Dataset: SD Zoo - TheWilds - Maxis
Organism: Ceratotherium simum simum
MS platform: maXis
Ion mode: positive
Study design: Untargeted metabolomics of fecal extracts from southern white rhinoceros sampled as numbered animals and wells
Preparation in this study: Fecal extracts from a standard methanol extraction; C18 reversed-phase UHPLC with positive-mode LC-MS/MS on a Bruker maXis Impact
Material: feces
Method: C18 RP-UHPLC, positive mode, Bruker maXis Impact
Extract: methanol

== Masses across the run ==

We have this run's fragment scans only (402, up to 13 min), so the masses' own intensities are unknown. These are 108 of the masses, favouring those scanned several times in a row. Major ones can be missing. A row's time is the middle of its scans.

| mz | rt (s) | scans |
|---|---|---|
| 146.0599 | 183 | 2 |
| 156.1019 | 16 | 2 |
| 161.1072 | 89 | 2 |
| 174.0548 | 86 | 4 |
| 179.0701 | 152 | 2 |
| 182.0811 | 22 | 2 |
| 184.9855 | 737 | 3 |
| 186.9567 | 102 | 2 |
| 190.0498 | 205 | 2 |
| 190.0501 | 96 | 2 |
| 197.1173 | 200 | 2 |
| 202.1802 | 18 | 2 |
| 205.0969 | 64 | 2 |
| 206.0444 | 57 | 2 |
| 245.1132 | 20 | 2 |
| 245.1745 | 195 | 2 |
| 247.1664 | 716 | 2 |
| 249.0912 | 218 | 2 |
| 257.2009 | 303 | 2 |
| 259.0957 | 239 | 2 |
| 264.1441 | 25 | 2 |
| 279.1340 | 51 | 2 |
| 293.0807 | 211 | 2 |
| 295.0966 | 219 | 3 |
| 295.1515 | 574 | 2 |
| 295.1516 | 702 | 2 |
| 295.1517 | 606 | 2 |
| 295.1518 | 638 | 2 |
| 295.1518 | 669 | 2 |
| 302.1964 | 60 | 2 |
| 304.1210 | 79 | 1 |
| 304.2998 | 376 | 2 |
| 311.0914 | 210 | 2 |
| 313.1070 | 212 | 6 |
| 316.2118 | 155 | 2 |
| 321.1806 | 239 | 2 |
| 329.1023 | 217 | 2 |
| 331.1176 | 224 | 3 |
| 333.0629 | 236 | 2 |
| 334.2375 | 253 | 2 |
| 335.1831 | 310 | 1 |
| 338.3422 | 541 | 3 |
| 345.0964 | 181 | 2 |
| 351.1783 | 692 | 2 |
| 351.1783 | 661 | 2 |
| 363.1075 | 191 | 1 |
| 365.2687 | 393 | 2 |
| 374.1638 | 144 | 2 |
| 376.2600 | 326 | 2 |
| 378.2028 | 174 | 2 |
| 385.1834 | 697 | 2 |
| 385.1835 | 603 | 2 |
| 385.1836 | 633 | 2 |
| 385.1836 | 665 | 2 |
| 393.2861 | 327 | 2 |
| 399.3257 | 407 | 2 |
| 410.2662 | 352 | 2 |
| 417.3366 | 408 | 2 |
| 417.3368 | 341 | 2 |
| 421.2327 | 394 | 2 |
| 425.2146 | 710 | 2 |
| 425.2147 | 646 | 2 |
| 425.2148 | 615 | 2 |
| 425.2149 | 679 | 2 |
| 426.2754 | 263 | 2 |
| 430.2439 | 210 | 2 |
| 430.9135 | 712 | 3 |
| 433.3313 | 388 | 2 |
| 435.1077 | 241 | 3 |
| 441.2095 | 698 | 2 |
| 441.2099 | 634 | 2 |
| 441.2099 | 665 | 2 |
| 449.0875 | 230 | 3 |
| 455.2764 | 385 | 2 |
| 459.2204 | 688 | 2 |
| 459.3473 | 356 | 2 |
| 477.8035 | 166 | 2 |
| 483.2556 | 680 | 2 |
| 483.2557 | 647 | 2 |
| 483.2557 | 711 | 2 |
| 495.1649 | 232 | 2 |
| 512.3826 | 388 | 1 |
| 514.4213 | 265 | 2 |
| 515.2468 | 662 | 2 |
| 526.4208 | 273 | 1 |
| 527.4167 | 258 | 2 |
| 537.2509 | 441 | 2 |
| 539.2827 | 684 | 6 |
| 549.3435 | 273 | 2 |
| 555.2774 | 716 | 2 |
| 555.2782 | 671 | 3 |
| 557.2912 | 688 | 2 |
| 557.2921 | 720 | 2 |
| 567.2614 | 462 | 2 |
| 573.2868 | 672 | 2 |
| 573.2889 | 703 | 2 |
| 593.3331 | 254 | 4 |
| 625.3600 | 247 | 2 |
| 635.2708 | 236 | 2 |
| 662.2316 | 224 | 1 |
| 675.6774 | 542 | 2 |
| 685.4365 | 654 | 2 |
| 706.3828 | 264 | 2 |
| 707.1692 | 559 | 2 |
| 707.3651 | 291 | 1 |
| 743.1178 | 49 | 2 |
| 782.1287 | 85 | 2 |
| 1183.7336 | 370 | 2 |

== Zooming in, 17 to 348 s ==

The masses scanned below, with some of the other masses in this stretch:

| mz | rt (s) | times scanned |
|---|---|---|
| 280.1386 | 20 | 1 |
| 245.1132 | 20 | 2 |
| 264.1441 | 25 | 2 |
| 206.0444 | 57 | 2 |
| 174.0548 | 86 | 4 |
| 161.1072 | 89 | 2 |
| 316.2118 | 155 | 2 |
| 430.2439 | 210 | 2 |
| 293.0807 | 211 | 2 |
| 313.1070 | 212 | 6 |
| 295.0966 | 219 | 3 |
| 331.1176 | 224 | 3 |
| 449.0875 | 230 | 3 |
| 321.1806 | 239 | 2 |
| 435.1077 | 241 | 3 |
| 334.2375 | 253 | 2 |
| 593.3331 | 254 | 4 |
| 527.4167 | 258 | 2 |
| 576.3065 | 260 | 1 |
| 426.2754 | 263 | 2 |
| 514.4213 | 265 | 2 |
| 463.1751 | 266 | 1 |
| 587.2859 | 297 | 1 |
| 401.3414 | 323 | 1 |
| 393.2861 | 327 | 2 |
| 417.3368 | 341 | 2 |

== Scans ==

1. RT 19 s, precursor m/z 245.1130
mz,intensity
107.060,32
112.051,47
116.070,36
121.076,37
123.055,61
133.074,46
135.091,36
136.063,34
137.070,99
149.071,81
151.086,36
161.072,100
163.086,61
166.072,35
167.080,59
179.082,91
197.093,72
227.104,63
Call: Likely formula C10H16N2O5 ([M+H]+, ion C10H17N2O5+). Estimated probability 0.99. Likely class: Diazines.
Annotated peaks: 107.060 C6H7N2+ | 116.070 C5H10NO2+ | 121.076 C7H9N2+ | 135.091 C8H11N2+ | 136.063 C7H8N2O+• | 149.071 C8H9N2O+ | 151.086 C8H11N2O+ loss of C2H6O4 | 161.072 C9H9N2O+ | 163.086 C9H11N2O+ | 179.082 C9H11N2O2+ | 197.093 C9H13N2O3+ loss of CH4O2 | 227.104 C10H15N2O4+ loss of H2O
Structure candidates for C10H16N2O5 [M+H]+, most likely first: OCC(O)Cc1cnc(C(O)C(O)CO)cn1 (0.14) | 1-[6-(2,3-dihydroxypropyl)pyrazin-2-yl]propane-1,2,3-triol, OCC(O)Cc1cncc(C(O)C(O)CO)n1 (0.09) | 1-[6-(3,3-dihydroxypropyl)pyrazin-2-yl]propane-1,2,3-triol, OCC(O)C(O)c1cncc(CCC(O)O)n1 (0.04) | other (0.73)

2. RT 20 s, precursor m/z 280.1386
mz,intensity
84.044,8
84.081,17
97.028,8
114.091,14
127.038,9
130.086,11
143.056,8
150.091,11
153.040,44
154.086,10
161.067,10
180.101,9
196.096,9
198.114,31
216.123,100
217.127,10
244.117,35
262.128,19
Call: Likely formula C11H21NO7 ([M+H]+, ion C11H22NO7+). Estimated probability 0.95. Likely class: Carboxylic acids and derivatives.
Annotated peaks: 84.044 C4H6NO+ | 84.081 C5H10N+ | 97.028 C5H5O2+ | 114.091 C6H12NO+ | 127.038 C6H7O3+ | 130.086 C6H12NO2+ | 150.091 C9H12NO+ | 153.040 C4H9O6+ | 154.086 C8H12NO2+ | 180.101 C10H14NO2+ | 196.096 C10H14NO3+ | 216.123 C10H18NO4+ loss of CH2O2 + H2O | 262.128 C11H20NO6+ loss of H2O
Structure candidates for C11H21NO7 [M+H]+, most likely first: CC(C)C(NCC(=O)C(O)C(O)C(O)CO)C(=O)O (0.22) | N-(1-Deoxy-1-fructosyl)valine, CC(C)C(NCC1(O)OC(CO)C(O)C1O)C(=O)O (0.20) | N-(1-deoxy-fructopyranos-1-yl)-valine betaine, CC(C)C(NCC1(O)OCC(O)C(O)C1O)C(=O)O (0.19) | CC(C)C(NC(C=O)C(O)C(O)C(O)CO)C(=O)O (0.08) | other (0.31)

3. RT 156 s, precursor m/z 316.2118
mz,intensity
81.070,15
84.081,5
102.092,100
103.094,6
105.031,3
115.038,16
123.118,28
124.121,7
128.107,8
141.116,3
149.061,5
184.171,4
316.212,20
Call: Likely formula C16H29NO5 ([M+H]+, ion C16H30NO5+). Estimated probability 0.90. Likely class: Fatty Acyls.
Annotated peaks: 81.070 C6H9+ | 84.081 C5H10N+ | 102.092 C5H12NO+ | 123.118 C9H15+ | 128.107 C7H14NO+ | 316.212 C16H30NO5+ (precursor)
Structure candidates for C16H29NO5 [M+H]+, most likely first: COC(=O)CCC(=O)OCCN1C(C)(C)CC(O)CC1(C)C (0.11) | CC1(C)CC(OC(=O)CCCC(=O)O)CC(C)(C)N1CCO (in silico) (0.03) | COC(=O)CCC(=O)OC1CC(C)(C)N(CCO)C(C)(C)C1 (in silico) (0.03) | other (0.83)

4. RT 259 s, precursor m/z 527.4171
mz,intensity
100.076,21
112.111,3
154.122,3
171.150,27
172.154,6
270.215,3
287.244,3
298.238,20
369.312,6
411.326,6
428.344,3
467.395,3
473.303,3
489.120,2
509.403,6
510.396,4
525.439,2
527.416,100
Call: Likely formula C28H54N4O5 ([M+H]+, ion C28H55N4O5+). Estimated probability 0.94.
Annotated peaks: 100.076 C5H10NO+ | 112.111 C7H14N+ | 171.150 C9H19N2O+ | 287.244 C14H31N4O2+ | 298.238 C17H32NO3+ | 369.312 C21H41N2O3+ | 411.326 C26H41N3O+• | 467.395 C26H51N4O3+ loss of C2H4O2 | 527.416 C28H55N4O5+ (precursor)

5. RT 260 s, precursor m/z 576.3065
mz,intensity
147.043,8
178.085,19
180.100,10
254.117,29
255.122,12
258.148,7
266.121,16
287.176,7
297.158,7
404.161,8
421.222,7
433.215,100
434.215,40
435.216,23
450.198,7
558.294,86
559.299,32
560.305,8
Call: Composition C33H42N3O6+; not identified further. This ion alone may not settle the call. Estimated probability 0.96.
Annotated peaks: 178.085 C10H12NO2+ | 254.117 C16H16NO2+ | 258.148 C16H20NO2+ | 287.176 C17H23N2O2+ | 404.161 C23H22N3O4+ | 433.215 C31H29O2+ | 435.216 C27H31O5+

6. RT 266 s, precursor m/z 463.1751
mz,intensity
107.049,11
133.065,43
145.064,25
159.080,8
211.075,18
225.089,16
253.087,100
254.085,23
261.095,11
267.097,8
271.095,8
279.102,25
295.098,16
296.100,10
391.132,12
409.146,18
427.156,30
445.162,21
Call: Composition C27H27O7+; not identified further. Estimated probability 0.95.
Annotated peaks: 107.049 C7H7O+ | 133.065 C9H9O+ | 159.080 C11H11O+ | 211.075 C14H11O2+ | 253.087 C16H13O3+ | 279.102 C18H15O3+ | 391.132 C27H19O3+ | 427.156 C27H23O5+ loss of 2 H2O

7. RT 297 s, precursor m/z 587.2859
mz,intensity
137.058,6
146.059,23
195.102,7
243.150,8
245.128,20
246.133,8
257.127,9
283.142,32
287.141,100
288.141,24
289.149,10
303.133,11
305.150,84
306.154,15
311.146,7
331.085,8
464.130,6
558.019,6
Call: Likely formula C33H38N4O6 ([M+H]+, ion C33H39N4O6+). Estimated probability 0.95. Likely class: Tetrapyrroles and derivatives.
Annotated peaks: 146.059 C9H8NO+ | 195.102 C11H15O3+ | 245.128 C14H17N2O2+ | 283.142 C14H21NO5+• | 287.141 C19H17N3+• | 303.133 C16H19N2O4+ | 305.150 C16H21N2O4+
Structure candidates for C33H38N4O6 [M+H]+, most likely first: CC=C1C(=Cc2[nH]c(C=c3[nH]c(=CC4=NC(=O)C(CC)=C4C)c(C)c3CCC(=O)O)c(CCC(=O)O)c2C)N=C(O)C1C (0.11) | other (0.89)

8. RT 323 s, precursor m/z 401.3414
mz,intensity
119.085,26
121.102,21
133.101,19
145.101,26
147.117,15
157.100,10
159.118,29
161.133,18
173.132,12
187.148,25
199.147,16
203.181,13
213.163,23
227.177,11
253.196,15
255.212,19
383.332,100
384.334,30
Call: Composition C27H45O2+; not identified further. Estimated probability 1.00. Likely class: Steroids and steroid derivatives.
Annotated peaks: 119.085 C9H11+ | 121.102 C9H13+ | 133.101 C10H13+ | 145.101 C11H13+ | 147.117 C11H15+ | 157.100 C12H13+ | 159.118 C12H15+ | 161.133 C12H17+ | 173.132 C13H17+ | 187.148 C14H19+ | 383.332 C27H43O+ loss of H2O

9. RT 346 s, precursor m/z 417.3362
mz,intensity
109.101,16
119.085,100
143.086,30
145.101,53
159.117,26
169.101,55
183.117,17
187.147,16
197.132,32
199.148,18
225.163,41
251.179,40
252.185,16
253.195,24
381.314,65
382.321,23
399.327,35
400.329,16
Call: Level 3: related to the [M+H-2H2O]+ ion of a known compound, CC(CCCC(C)C1CCC2C3C(O)CC4CC(O)C(O)CC4(C)C3CC(O)C12C)C(=O)O, with +H2 -O (-13.9793 Da). Ion formula C27H45O3+. Treat the relationship as a lead only.
Annotated peaks: 109.101 C8H13+ | 119.085 C9H11+ | 143.086 C11H11+ | 145.101 C11H13+ | 159.117 C12H15+ | 169.101 C13H13+ | 183.117 C14H15+ | 197.132 C15H17+ | 199.148 C15H19+ | 225.163 C17H21+ | 381.314 C27H41O+ loss of 2 H2O | 399.327 C27H43O2+ loss of H2O

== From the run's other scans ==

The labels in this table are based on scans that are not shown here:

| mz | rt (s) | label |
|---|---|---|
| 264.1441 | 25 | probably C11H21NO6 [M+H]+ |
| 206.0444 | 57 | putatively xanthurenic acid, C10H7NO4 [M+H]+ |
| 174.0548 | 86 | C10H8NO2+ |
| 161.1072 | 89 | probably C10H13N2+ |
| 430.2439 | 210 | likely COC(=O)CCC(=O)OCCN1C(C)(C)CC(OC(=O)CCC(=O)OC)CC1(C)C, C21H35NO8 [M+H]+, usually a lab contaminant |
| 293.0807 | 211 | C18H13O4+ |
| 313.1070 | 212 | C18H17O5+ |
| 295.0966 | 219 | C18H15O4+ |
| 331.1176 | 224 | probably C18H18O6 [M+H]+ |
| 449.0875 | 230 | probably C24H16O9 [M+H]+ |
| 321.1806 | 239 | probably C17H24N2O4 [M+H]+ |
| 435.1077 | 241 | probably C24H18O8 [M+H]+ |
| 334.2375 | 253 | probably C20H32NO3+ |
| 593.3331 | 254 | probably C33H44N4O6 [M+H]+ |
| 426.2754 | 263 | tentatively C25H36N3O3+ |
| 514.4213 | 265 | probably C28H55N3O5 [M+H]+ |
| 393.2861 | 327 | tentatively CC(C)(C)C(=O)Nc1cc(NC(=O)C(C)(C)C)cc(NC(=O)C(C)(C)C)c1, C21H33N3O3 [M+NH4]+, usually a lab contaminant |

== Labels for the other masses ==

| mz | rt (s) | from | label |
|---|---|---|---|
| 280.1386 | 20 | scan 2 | probably C11H21NO7 [M+H]+ |
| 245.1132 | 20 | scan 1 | probably C10H16N2O5 [M+H]+ |
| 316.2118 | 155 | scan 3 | probably C16H29NO5 [M+H]+ |
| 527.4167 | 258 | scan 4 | probably C28H54N4O5 [M+H]+ |
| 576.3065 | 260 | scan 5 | probably C33H42N3O6+ |
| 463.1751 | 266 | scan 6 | C27H27O7+ |
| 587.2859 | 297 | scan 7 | probably C33H38N4O6 [M+H]+ |
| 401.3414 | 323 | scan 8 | C27H45O2+ |
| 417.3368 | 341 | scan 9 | C27H45O3+ |